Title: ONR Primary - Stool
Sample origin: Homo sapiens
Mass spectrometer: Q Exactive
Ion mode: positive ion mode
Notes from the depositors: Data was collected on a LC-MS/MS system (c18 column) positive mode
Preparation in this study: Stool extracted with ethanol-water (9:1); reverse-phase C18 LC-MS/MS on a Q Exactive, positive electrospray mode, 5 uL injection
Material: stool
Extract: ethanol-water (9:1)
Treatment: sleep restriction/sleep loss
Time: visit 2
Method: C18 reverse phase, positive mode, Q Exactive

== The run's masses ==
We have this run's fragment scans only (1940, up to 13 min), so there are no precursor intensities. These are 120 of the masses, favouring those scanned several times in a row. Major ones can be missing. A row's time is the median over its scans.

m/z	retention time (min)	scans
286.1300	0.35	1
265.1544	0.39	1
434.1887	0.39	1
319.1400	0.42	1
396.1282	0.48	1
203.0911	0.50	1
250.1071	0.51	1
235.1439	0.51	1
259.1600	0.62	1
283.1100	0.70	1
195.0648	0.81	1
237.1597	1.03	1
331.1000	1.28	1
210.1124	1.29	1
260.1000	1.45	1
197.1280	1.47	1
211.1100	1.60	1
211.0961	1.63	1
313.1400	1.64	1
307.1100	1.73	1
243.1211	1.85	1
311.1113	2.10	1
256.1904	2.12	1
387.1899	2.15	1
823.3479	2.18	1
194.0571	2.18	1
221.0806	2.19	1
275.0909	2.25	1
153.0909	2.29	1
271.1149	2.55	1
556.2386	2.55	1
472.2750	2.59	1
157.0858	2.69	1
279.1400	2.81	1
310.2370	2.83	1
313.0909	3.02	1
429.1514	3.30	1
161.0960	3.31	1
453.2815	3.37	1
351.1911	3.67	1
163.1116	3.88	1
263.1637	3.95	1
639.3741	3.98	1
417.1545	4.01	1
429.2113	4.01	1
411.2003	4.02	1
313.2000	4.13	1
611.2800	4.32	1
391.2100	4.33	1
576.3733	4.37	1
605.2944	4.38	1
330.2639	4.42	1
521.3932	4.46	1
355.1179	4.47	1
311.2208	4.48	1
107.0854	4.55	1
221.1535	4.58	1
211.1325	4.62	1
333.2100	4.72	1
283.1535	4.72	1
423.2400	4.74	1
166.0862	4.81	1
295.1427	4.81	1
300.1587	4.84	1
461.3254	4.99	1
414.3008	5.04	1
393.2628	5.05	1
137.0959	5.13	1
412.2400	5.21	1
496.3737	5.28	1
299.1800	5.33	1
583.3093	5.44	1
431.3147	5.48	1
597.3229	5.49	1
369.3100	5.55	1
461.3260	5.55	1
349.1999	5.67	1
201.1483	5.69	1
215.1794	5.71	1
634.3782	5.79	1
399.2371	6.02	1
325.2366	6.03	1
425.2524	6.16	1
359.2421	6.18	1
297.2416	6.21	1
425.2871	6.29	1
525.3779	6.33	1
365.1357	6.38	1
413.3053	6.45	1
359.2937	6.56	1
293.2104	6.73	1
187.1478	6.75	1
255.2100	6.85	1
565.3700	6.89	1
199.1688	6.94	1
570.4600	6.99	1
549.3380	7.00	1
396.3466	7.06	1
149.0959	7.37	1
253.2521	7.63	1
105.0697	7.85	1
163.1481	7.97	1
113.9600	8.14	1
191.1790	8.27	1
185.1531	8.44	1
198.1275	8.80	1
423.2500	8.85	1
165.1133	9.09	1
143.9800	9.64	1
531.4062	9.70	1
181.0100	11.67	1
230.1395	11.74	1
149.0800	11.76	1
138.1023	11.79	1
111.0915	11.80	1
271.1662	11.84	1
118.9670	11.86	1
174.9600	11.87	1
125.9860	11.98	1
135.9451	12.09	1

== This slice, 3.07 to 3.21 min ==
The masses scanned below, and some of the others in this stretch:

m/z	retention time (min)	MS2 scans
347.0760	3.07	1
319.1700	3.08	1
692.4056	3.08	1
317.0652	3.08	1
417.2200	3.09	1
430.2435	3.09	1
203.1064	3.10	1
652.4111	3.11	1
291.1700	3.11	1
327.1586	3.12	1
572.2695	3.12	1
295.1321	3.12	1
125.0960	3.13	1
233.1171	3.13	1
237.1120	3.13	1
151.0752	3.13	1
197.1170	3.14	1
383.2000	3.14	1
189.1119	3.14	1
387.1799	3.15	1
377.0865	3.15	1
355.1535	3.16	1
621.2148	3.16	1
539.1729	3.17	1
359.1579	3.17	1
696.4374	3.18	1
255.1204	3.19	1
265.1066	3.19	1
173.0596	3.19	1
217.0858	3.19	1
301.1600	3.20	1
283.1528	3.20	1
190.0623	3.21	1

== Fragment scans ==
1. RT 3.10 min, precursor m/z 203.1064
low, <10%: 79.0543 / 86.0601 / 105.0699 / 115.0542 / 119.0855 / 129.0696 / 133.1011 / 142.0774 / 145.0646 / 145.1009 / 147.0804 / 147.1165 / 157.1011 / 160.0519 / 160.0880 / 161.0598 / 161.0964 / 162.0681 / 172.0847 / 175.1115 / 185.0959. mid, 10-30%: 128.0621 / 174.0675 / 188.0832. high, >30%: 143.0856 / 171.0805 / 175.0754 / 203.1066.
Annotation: Ion formula C13H15O2+; adduct and structure open.
Annotated peaks:
- m/z 203.1066 C13H15O2+ (precursor)
- m/z 188.0832 C12H12O2+•
- m/z 185.0959 C13H13O+ loss of H2O
- m/z 175.1115 C12H15O+ loss of CO
- m/z 175.0754 C11H11O2+ loss of C2H4
- m/z 174.0675 C11H10O2+•
- m/z 171.0805 C12H11O+ loss of CH4O
- m/z 161.0964 C11H13O+ loss of C2H2O
- m/z 161.0598 C10H9O2+ loss of C3H6
- m/z 157.1011 C12H13+ loss of CH2O2
- m/z 147.1165 C11H15+ loss of C2O2
- m/z 147.0804 C10H11O+ loss of C3H4O
- m/z 145.1009 C11H13+ loss of C2H2O2
- m/z 145.0646 C10H9O+ loss of C3H6O
- m/z 143.0856 C11H11+ loss of C2H4O2
- m/z 133.1011 C10H13+ loss of C3H2O2
- m/z 129.0696 C10H9+ loss of C3H6O2
- m/z 128.0621 C10H8+•
- m/z 119.0855 C9H11+ loss of C4H4O2
- m/z 115.0542 C9H7+ loss of C4H8O2
- m/z 105.0699 C8H9+ loss of C5H6O2
- m/z 79.0543 C6H7+ loss of C7H8O2

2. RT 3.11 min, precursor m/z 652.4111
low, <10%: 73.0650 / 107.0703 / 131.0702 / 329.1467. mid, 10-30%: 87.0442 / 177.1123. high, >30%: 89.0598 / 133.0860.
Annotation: Tentative: HO-PEG14-OH (C28H58O15, [M+NH4]+), OCCOCCOCCOCCOCCOCCOCCOCCOCCOCCOCCOCCOCCOCCO, or a close isomer.
Annotated peaks:
- m/z 177.1123 C8H17O4+
- m/z 133.0860 C6H13O3+
- m/z 131.0702 C6H11O3+
- m/z 89.0598 C4H9O2+
- m/z 87.0442 C4H7O2+
- m/z 73.0650 C4H9O+

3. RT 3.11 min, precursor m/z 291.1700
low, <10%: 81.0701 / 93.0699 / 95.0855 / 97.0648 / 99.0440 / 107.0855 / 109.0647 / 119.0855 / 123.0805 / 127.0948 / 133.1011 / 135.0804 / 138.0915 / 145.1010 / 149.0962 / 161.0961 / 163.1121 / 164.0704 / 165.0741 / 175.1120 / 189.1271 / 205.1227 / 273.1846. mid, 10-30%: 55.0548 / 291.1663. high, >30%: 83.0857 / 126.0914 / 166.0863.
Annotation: Best ion formula, uncertain: C16H23N2O3+.
Annotated peaks:
- m/z 205.1227 C13H17O2+ loss of C3H6N2O
- m/z 189.1271 C13H17O+ loss of C3H6N2O2
- m/z 166.0863 C9H12NO2+ loss of C7H11NO
- m/z 164.0704 C9H10NO2+ loss of C7H13NO
- m/z 163.1121 C11H15O+ loss of C5H8N2O2
- m/z 149.0962 C10H13O+ loss of C6H10N2O2
- m/z 145.1010 C11H13+ loss of C5H10N2O3
- m/z 138.0915 C8H12NO+ loss of C8H11NO2
- m/z 135.0804 C9H11O+ loss of C7H12N2O2
- m/z 126.0914 C7H12NO+ loss of C9H11NO2
- m/z 109.0647 C7H9O+ loss of C9H14N2O2
- m/z 83.0857 C6H11+
- m/z 55.0548 C4H7+

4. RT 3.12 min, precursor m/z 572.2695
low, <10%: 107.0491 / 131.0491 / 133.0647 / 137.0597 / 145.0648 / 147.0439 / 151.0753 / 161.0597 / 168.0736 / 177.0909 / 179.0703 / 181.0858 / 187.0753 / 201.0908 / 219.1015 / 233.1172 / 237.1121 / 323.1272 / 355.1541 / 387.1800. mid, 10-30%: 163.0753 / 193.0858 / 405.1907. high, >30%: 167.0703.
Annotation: Tentatively Ssioriside, COc1cc(CC(CO)C(COC2OCC(O)C(O)C2O)Cc2cc(OC)c(O)c(OC)c2)cc(OC)c1O or a related isomer (C27H38O12, [M+NH4]+). Likely class: Lignan glycosides.
Annotated peaks:
- m/z 405.1907 C22H29O7+ loss of C5H13NO5
- m/z 233.1172 C14H17O3+
- m/z 193.0858 C11H13O3+
- m/z 181.0858 C10H13O3+
- m/z 179.0703 C10H11O3+
- m/z 167.0703 C9H11O3+
- m/z 163.0753 C10H11O2+
- m/z 161.0597 C10H9O2+
- m/z 131.0491 C9H7O+

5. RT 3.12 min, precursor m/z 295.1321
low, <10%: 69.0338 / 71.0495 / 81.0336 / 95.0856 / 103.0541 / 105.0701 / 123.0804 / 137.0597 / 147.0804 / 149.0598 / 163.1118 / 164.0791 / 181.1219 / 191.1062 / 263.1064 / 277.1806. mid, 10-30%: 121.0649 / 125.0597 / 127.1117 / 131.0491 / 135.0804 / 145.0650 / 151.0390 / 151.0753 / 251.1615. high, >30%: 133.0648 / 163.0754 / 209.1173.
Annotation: Best ion formula, uncertain: C19H19O3+.
Annotated peaks:
- m/z 263.1064 C18H15O2+ loss of CH4O
- m/z 191.1062 C12H15O2+ loss of C7H4O
- m/z 163.1118 C11H15O+ loss of C8H4O2
- m/z 163.0754 C10H11O2+ loss of C9H8O
- m/z 151.0753 C9H11O2+ loss of C10H8O
- m/z 151.0390 C8H7O3+ loss of C11H12
- m/z 149.0598 C9H9O2+ loss of C10H10O
- m/z 147.0804 C10H11O+ loss of C9H8O2
- m/z 145.0650 C10H9O+ loss of C9H10O2
- m/z 137.0597 C8H9O2+ loss of C11H10O
- m/z 135.0804 C9H11O+ loss of C10H8O2
- m/z 133.0648 C9H9O+ loss of C10H10O2
- m/z 131.0491 C9H7O+ loss of C10H12O2
- m/z 125.0597 C7H9O2+ loss of C12H10O
- m/z 123.0804 C8H11O+ loss of C11H8O2
- m/z 121.0649 C8H9O+ loss of C11H10O2
- m/z 105.0701 C8H9+ loss of C11H10O3
- m/z 103.0541 C8H7+ loss of C11H12O3
- m/z 95.0856 C7H11+
- m/z 81.0336 C5H5O+
- m/z 71.0495 C4H7O+
- m/z 69.0338 C4H5O+

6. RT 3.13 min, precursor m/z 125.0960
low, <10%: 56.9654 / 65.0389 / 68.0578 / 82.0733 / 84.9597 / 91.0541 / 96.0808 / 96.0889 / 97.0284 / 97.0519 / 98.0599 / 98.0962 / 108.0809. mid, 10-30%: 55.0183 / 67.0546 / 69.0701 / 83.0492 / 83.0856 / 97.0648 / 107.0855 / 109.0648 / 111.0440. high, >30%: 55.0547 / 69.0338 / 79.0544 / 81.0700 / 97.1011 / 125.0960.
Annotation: Ion formula C8H13O+; adduct and structure open.
Annotated peaks:
- m/z 125.0960 C8H13O+ (precursor)
- m/z 109.0648 C7H9O+ loss of CH4
- m/z 107.0855 C8H11+ loss of H2O
- m/z 97.1011 C7H13+ loss of CO
- m/z 97.0648 C6H9O+ loss of C2H4
- m/z 91.0541 C7H7+
- m/z 83.0856 C6H11+ loss of C2H2O
- m/z 83.0492 C5H7O+ loss of C3H6
- m/z 81.0700 C6H9+ loss of C2H4O
- m/z 79.0544 C6H7+ loss of C2H6O
- m/z 69.0701 C5H9+ loss of C3H4O
- m/z 69.0338 C4H5O+ loss of C4H8
- m/z 67.0546 C5H7+ loss of C3H6O
- m/z 65.0389 C5H5+ loss of C3H8O
- m/z 55.0547 C4H7+ loss of C4H6O
- m/z 55.0183 C3H3O+ loss of C5H10

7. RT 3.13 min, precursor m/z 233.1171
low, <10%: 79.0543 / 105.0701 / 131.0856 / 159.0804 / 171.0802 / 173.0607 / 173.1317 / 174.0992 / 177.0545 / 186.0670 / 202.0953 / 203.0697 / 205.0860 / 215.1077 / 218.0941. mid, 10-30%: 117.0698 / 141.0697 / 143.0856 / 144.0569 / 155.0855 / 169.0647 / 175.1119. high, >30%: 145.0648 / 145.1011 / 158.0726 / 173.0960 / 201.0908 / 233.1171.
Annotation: Ion formula C14H17O3+; adduct and structure open.
Annotated peaks:
- m/z 233.1171 C14H17O3+ (precursor)
- m/z 205.0860 C12H13O3+ loss of C2H4
- m/z 203.0697 C12H11O3+ loss of C2H6
- m/z 201.0908 C13H13O2+ loss of CH4O
- m/z 177.0545 C10H9O3+ loss of C4H8
- m/z 175.1119 C12H15O+ loss of C2H2O2
- m/z 173.0960 C12H13O+ loss of C2H4O2
- m/z 171.0802 C12H11O+ loss of C2H6O2
- m/z 169.0647 C12H9O+
- m/z 159.0804 C11H11O+ loss of C3H6O2
- m/z 158.0726 C11H10O+•
- m/z 155.0855 C12H11+ loss of C2H6O3
- m/z 145.1011 C11H13+ loss of C3H4O3
- m/z 145.0648 C10H9O+ loss of C4H8O2
- m/z 144.0569 C10H8O+•
- m/z 143.0856 C11H11+ loss of C3H6O3
- m/z 141.0697 C11H9+ loss of C3H8O3
- m/z 131.0856 C10H11+ loss of C4H6O3
- m/z 117.0698 C9H9+ loss of C5H8O3
- m/z 105.0701 C8H9+ loss of C6H8O3
- m/z 79.0543 C6H7+ loss of C8H10O3

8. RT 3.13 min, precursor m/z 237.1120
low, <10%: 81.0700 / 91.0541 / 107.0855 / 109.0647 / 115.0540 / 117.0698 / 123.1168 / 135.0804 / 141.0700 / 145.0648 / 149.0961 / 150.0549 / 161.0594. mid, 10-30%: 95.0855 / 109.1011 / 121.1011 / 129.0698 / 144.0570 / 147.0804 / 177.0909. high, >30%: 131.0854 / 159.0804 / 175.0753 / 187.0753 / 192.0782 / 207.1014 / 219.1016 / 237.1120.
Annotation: Ion formula C13H17O4+; adduct and structure open.
Annotated peaks:
- m/z 237.1120 C13H17O4+ (precursor)
- m/z 219.1016 C13H15O3+ loss of H2O
- m/z 207.1014 C12H15O3+ loss of CH2O
- m/z 192.0782 C11H12O3+•
- m/z 187.0753 C12H11O2+
- m/z 177.0909 C11H13O2+ loss of C2H4O2
- m/z 175.0753 C11H11O2+ loss of C2H6O2
- m/z 161.0594 C10H9O2+ loss of C3H8O2
- m/z 159.0804 C11H11O+ loss of C2H6O3
- m/z 149.0961 C10H13O+ loss of C3H4O3
- m/z 147.0804 C10H11O+ loss of C3H6O3
- m/z 145.0648 C10H9O+ loss of C3H8O3
- m/z 144.0570 C10H8O+•
- m/z 141.0700 C11H9+
- m/z 135.0804 C9H11O+ loss of C4H6O3
- m/z 131.0854 C10H11+ loss of C3H6O4
- m/z 129.0698 C10H9+ loss of C3H8O4
- m/z 123.1168 C9H15+ loss of C4H2O4
- m/z 117.0698 C9H9+ loss of C4H8O4
- m/z 115.0540 C9H7+ loss of C4H10O4
- m/z 109.1011 C8H13+ loss of C5H4O4
- m/z 109.0647 C7H9O+ loss of C6H8O3
- m/z 107.0855 C8H11+ loss of C5H6O4
- m/z 95.0855 C7H11+ loss of C6H6O4
- m/z 91.0541 C7H7+ loss of C6H10O4
- m/z 81.0700 C6H9+ loss of C7H8O4

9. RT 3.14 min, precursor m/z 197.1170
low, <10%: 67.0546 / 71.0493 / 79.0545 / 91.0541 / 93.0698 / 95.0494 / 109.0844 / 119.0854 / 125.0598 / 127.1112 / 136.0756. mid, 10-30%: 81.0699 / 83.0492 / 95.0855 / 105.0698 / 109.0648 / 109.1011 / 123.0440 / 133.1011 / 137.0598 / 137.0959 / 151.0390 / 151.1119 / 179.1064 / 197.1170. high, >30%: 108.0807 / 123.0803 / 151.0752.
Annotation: Ion formula C11H17O3+; adduct and structure open.
Annotated peaks:
- m/z 197.1170 C11H17O3+ (precursor)
- m/z 179.1064 C11H15O2+ loss of H2O
- m/z 151.1119 C10H15O+ loss of CH2O2
- m/z 151.0752 C9H11O2+ loss of C2H6O
- m/z 137.0959 C9H13O+ loss of C2H4O2
- m/z 137.0598 C8H9O2+ loss of C3H8O
- m/z 133.1011 C10H13+ loss of CH2O2 + H2O
- m/z 127.1112 C8H15O+ loss of C3H2O2
- m/z 125.0598 C7H9O2+ loss of C4H8O
- m/z 123.0803 C8H11O+ loss of C3H6O2
- m/z 123.0440 C7H7O2+ loss of C4H10O
- m/z 119.0854 C9H11+ loss of C2H6O3
- m/z 109.1011 C8H13+ loss of C3H4O3
- m/z 109.0648 C7H9O+ loss of C4H8O2
- m/z 105.0698 C8H9+ loss of C3H8O3
- m/z 95.0855 C7H11+ loss of C4H6O3
- m/z 95.0494 C6H7O+ loss of C5H10O2
- m/z 93.0698 C7H9+ loss of C4H8O3
- m/z 91.0541 C7H7+ loss of C4H10O3
- m/z 83.0492 C5H7O+ loss of C6H10O2
- m/z 81.0699 C6H9+ loss of C5H8O3
- m/z 79.0545 C6H7+ loss of C5H10O3
- m/z 71.0493 C4H7O+ loss of C7H10O2
- m/z 67.0546 C5H7+ loss of C6H10O3

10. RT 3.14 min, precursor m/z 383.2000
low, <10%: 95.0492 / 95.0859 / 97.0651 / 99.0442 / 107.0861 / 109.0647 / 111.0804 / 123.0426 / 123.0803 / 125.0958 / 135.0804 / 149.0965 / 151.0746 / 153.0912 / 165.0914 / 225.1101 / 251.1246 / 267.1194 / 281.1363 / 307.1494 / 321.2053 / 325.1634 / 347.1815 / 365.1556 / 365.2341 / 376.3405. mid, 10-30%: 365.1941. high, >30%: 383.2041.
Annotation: Low-mass fragments fit 165.0914 C10H13O2+, 153.0912 C9H13O2+, 149.0965 C10H13O+, 135.0804 C9H11O+, 125.0958 C8H13O+, 123.0803 C8H11O+, 111.0804 C7H11O+, 109.0647 C7H9O+, 99.0442 C5H7O2+, 97.0651 C6H9O+, 95.0859 C7H11+, 95.0492 C6H7O+.

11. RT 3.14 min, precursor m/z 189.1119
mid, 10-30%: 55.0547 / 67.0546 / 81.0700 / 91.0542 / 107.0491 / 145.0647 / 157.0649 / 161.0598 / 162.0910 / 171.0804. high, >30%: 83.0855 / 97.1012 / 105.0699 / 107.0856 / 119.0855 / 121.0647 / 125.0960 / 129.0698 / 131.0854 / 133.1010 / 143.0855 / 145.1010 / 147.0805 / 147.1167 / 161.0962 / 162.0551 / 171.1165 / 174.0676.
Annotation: Ion formula C9H17O4+; adduct and structure open. Possibly formed in the source.

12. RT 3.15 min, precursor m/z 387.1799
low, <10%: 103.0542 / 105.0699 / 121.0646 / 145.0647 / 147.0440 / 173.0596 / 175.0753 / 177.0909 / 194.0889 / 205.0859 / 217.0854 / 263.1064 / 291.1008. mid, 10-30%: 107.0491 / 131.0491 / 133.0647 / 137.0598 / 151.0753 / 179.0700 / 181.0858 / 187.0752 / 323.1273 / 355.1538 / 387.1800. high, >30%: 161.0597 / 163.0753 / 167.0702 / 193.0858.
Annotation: Ion formula C22H27O6+; adduct and structure open.
Annotated peaks:
- m/z 387.1800 C22H27O6+ (precursor)
- m/z 355.1538 C21H23O5+ loss of CH4O
- m/z 323.1273 C20H19O4+
- m/z 291.1008 C19H15O3+
- m/z 217.0854 C13H13O3+ loss of C9H14O3
- m/z 205.0859 C12H13O3+ loss of C10H14O3
- m/z 193.0858 C11H13O3+ loss of C11H14O3
- m/z 187.0752 C12H11O2+
- m/z 181.0858 C10H13O3+
- m/z 179.0700 C10H11O3+
- m/z 177.0909 C11H13O2+
- m/z 175.0753 C11H11O2+
- m/z 173.0596 C11H9O2+
- m/z 167.0702 C9H11O3+
- m/z 163.0753 C10H11O2+
- m/z 161.0597 C10H9O2+
- m/z 151.0753 C9H11O2+
- m/z 147.0440 C9H7O2+
- m/z 145.0647 C10H9O+
- m/z 137.0598 C8H9O2+
- m/z 133.0647 C9H9O+
- m/z 131.0491 C9H7O+
- m/z 121.0646 C8H9O+
- m/z 107.0491 C7H7O+
- m/z 105.0699 C8H9+
- m/z 103.0542 C8H7+

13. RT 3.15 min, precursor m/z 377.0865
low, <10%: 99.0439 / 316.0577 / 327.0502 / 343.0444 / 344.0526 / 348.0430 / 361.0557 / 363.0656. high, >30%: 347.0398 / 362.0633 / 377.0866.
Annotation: Ion formula C18H17O9+; adduct and structure open. Likely class: Flavonoids.
Annotated peaks:
- m/z 377.0866 C18H17O9+ (precursor)
- m/z 362.0633 C17H14O9+•
- m/z 361.0557 C17H13O9+ loss of CH4
- m/z 347.0398 C16H11O9+ loss of C2H6
- m/z 327.0502 C17H11O7+

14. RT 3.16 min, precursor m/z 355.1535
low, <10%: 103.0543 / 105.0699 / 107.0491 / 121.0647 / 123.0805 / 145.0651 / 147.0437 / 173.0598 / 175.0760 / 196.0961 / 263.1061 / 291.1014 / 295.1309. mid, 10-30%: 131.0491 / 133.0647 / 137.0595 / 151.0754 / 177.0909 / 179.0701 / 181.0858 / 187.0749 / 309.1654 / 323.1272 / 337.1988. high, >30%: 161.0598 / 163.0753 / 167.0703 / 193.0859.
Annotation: Ion formula C21H23O5+; adduct and structure open.
Annotated peaks:
- m/z 323.1272 C20H19O4+ loss of CH4O
- m/z 291.1014 C19H15O3+
- m/z 263.1061 C18H15O2+ loss of C3H8O3
- m/z 193.0859 C11H13O3+ loss of C10H10O2
- m/z 187.0749 C12H11O2+ loss of C9H12O3
- m/z 181.0858 C10H13O3+ loss of C11H10O2
- m/z 179.0701 C10H11O3+ loss of C11H12O2
- m/z 177.0909 C11H13O2+ loss of C10H10O3
- m/z 175.0760 C11H11O2+ loss of C10H12O3
- m/z 173.0598 C11H9O2+ loss of C10H14O3
- m/z 167.0703 C9H11O3+ loss of C12H12O2
- m/z 163.0753 C10H11O2+ loss of C11H12O3
- m/z 161.0598 C10H9O2+ loss of C11H14O3
- m/z 151.0754 C9H11O2+
- m/z 147.0437 C9H7O2+
- m/z 145.0651 C10H9O+
- m/z 137.0595 C8H9O2+
- m/z 133.0647 C9H9O+
- m/z 131.0491 C9H7O+
- m/z 123.0805 C8H11O+
- m/z 121.0647 C8H9O+
- m/z 107.0491 C7H7O+
- m/z 105.0699 C8H9+
- m/z 103.0543 C8H7+

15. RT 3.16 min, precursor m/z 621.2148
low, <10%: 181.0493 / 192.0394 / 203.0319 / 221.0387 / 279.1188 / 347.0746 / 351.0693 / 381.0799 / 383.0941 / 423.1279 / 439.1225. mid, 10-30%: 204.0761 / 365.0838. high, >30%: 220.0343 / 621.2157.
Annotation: Ion C28H38NaO14+, likely [M+Na]+ of C28H38O14; structure open.
Annotated peaks:
- m/z 621.2157 C28H38NaO14+ (precursor)
- m/z 383.0941 C15H20NaO10+
- m/z 365.0838 C15H18NaO9+
- m/z 347.0746 C15H16NaO8+
- m/z 220.0343 C9H9NaO5+•
- m/z 204.0761 C10H13NaO3+•
- m/z 203.0319 C9H8NaO4+
- m/z 181.0493 C9H9O4+

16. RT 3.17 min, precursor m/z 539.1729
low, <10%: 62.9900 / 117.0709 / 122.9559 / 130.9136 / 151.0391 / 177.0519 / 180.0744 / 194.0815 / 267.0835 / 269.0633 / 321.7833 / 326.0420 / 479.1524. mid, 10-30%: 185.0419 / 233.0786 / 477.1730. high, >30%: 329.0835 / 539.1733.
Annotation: Ion C23H32NaO13+, likely [M+Na]+ of C23H32O13; structure open.
Annotated peaks:
- m/z 539.1733 C23H32NaO13+ (precursor)
- m/z 479.1524 C21H28NaO11+ loss of C2H4O2
- m/z 477.1730 C22H30NaO10+ loss of CH2O3
- m/z 329.0835 C12H18NaO9+
- m/z 269.0633 C10H14NaO7+
- m/z 267.0835 C11H16NaO6+
- m/z 233.0786 C11H14NaO4+
- m/z 185.0419 C6H10NaO5+
- m/z 177.0519 C8H10NaO3+
- m/z 151.0391 C8H7O3+
Candidates for C23H32O13 [M+Na]+, with the chance of each:
- COc1cc(C=CCO)cc(OC)c1OC1OC(COC(=O)CC(C)(O)CC(=O)O)C(O)C(O)C1O (0.44)
- COC(=O)CCc1ccc(OC)cc1OC1OC(COC(=O)CC(C)(O)CC(=O)O)C(O)C(O)C1O (0.05)
- something else (0.51)

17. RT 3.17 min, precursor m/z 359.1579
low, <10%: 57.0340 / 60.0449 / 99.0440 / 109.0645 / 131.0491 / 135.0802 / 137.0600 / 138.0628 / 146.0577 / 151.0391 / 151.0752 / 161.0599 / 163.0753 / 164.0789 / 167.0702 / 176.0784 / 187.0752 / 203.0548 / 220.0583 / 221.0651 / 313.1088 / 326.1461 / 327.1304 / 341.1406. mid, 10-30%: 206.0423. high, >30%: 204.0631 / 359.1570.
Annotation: Best ion formula, uncertain: C17H24N2NaO5+. This scan alone may not settle the call.
Annotated peaks:
- m/z 359.1570 C17H24N2NaO5+ (precursor)
- m/z 327.1304 C16H20N2NaO4+ loss of CH4O
- m/z 220.0583 C9H11NNaO4+ loss of C8H13NO
- m/z 206.0423 C8H9NNaO4+ loss of C9H15NO
- m/z 204.0631 C9H11NNaO3+ loss of C8H13NO2
- m/z 167.0702 C9H11O3+ loss of C8H13N2NaO2
- m/z 163.0753 C10H11O2+ loss of C7H13N2NaO3
- m/z 161.0599 C10H9O2+ loss of C7H15N2NaO3
- m/z 151.0752 C9H11O2+
- m/z 137.0600 C8H9O2+
- m/z 60.0449 C2H6NO+

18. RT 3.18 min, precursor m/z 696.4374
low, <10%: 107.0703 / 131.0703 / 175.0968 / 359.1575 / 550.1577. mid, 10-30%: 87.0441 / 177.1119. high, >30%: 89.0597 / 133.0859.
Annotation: Tentatively HO-PEG15-OH, OCCOCCOCCOCCOCCOCCOCCOCCOCCOCCOCCOCCOCCOCCOCCO (C30H62O16, [M+NH4]+). Likely class: Organooxygen compounds.
Annotated peaks:
- m/z 177.1119 C8H17O4+
- m/z 133.0859 C6H13O3+
- m/z 131.0703 C6H11O3+
- m/z 89.0597 C4H9O2+
- m/z 87.0441 C4H7O2+
Candidates for C30H62O16 [M+NH4]+, with the chance of each:
- HO-PEG15-OH, OCCOCCOCCOCCOCCOCCOCCOCCOCCOCCOCCOCCOCCOCCOCCO (0.54)
- something else (0.46)

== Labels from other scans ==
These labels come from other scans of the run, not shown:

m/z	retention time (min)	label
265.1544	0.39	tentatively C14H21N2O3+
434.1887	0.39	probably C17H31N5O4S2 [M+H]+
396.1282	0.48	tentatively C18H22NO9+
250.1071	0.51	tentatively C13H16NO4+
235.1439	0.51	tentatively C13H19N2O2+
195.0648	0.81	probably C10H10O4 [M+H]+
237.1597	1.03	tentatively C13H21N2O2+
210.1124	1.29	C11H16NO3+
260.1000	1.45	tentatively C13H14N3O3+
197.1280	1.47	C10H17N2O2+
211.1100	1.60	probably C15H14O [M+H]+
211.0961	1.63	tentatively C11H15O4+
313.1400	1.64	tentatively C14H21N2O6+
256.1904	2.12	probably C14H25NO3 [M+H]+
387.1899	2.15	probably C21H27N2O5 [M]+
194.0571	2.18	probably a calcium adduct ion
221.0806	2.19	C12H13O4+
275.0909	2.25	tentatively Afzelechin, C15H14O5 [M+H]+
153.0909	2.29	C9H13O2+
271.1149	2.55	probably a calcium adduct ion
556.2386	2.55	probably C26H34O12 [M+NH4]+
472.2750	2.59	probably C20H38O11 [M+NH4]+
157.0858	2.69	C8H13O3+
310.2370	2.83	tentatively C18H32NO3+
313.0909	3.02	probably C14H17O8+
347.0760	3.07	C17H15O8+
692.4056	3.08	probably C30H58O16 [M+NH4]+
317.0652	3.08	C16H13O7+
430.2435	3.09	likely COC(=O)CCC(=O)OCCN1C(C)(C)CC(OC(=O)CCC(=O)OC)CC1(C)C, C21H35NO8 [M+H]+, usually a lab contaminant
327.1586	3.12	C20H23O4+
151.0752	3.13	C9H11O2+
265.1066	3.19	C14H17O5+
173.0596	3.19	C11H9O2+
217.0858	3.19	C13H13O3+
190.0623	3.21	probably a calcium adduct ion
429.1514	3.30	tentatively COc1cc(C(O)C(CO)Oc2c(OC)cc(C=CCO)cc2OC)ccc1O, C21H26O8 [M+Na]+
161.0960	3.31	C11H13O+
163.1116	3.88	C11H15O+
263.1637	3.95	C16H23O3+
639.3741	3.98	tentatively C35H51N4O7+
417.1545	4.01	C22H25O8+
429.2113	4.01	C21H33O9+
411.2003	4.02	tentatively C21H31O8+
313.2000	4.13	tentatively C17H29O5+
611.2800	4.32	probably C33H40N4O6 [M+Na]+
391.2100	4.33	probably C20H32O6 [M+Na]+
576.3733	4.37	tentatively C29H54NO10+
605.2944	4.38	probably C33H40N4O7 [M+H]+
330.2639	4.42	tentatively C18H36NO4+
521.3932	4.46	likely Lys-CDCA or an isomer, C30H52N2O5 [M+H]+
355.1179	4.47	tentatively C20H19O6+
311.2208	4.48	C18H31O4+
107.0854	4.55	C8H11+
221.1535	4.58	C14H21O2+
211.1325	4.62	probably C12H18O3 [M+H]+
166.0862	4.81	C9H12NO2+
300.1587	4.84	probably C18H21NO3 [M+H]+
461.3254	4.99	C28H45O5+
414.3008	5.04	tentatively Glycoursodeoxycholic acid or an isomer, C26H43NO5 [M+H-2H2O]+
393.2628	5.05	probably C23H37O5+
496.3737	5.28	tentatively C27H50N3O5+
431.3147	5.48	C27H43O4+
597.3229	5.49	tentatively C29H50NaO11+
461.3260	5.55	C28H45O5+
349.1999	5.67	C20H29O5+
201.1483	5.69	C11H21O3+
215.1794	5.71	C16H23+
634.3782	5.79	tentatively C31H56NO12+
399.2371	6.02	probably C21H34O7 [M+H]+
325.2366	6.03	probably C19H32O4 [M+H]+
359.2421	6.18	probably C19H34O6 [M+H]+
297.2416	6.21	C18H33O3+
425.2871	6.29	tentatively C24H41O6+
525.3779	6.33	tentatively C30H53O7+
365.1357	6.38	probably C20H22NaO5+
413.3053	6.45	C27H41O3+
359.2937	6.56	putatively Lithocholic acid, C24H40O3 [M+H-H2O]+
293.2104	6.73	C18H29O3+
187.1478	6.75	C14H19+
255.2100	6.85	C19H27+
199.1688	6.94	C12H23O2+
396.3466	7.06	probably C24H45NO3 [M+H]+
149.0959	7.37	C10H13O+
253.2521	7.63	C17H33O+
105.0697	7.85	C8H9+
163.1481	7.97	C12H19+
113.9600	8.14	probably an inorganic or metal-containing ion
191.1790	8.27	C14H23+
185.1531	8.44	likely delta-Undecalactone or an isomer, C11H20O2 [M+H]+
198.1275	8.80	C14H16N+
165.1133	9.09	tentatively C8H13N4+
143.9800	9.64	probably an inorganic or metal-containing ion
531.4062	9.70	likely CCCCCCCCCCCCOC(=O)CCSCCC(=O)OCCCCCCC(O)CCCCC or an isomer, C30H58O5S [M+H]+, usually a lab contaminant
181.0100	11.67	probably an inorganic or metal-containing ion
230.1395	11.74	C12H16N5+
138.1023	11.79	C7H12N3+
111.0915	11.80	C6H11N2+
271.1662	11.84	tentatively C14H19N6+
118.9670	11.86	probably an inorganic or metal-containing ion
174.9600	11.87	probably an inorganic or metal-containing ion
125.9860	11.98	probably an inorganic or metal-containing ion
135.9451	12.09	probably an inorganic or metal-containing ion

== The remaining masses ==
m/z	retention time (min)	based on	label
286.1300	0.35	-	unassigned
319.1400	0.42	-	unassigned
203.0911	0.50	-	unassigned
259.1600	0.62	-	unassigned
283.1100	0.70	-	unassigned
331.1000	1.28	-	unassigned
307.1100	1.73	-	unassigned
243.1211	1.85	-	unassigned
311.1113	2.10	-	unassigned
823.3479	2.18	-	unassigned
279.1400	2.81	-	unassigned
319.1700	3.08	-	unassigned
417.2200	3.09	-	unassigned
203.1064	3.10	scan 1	C13H15O2+
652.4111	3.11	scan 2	tentatively HO-PEG14-OH or an isomer, C28H58O15 [M+NH4]+, usually a lab contaminant
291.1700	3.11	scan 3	tentatively C16H23N2O3+
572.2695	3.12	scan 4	tentatively Ssioriside or an isomer, C27H38O12 [M+NH4]+
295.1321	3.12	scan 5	tentatively C19H19O3+
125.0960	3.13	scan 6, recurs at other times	C8H13O+ (perhaps background, or a peak's tail)
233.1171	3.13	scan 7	C14H17O3+
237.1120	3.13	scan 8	C13H17O4+
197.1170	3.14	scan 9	C11H17O3+
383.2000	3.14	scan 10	unassigned
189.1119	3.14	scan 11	probably C9H17O4+
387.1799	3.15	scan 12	C22H27O6+
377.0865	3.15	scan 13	C18H17O9+
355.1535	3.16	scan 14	C21H23O5+
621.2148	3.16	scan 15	probably C28H38O14 [M+Na]+
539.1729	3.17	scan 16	probably C23H32O13 [M+Na]+
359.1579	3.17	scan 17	tentatively C17H24N2NaO5+
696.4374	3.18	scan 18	tentatively HO-PEG15-OH, C30H62O16 [M+NH4]+, usually a lab contaminant
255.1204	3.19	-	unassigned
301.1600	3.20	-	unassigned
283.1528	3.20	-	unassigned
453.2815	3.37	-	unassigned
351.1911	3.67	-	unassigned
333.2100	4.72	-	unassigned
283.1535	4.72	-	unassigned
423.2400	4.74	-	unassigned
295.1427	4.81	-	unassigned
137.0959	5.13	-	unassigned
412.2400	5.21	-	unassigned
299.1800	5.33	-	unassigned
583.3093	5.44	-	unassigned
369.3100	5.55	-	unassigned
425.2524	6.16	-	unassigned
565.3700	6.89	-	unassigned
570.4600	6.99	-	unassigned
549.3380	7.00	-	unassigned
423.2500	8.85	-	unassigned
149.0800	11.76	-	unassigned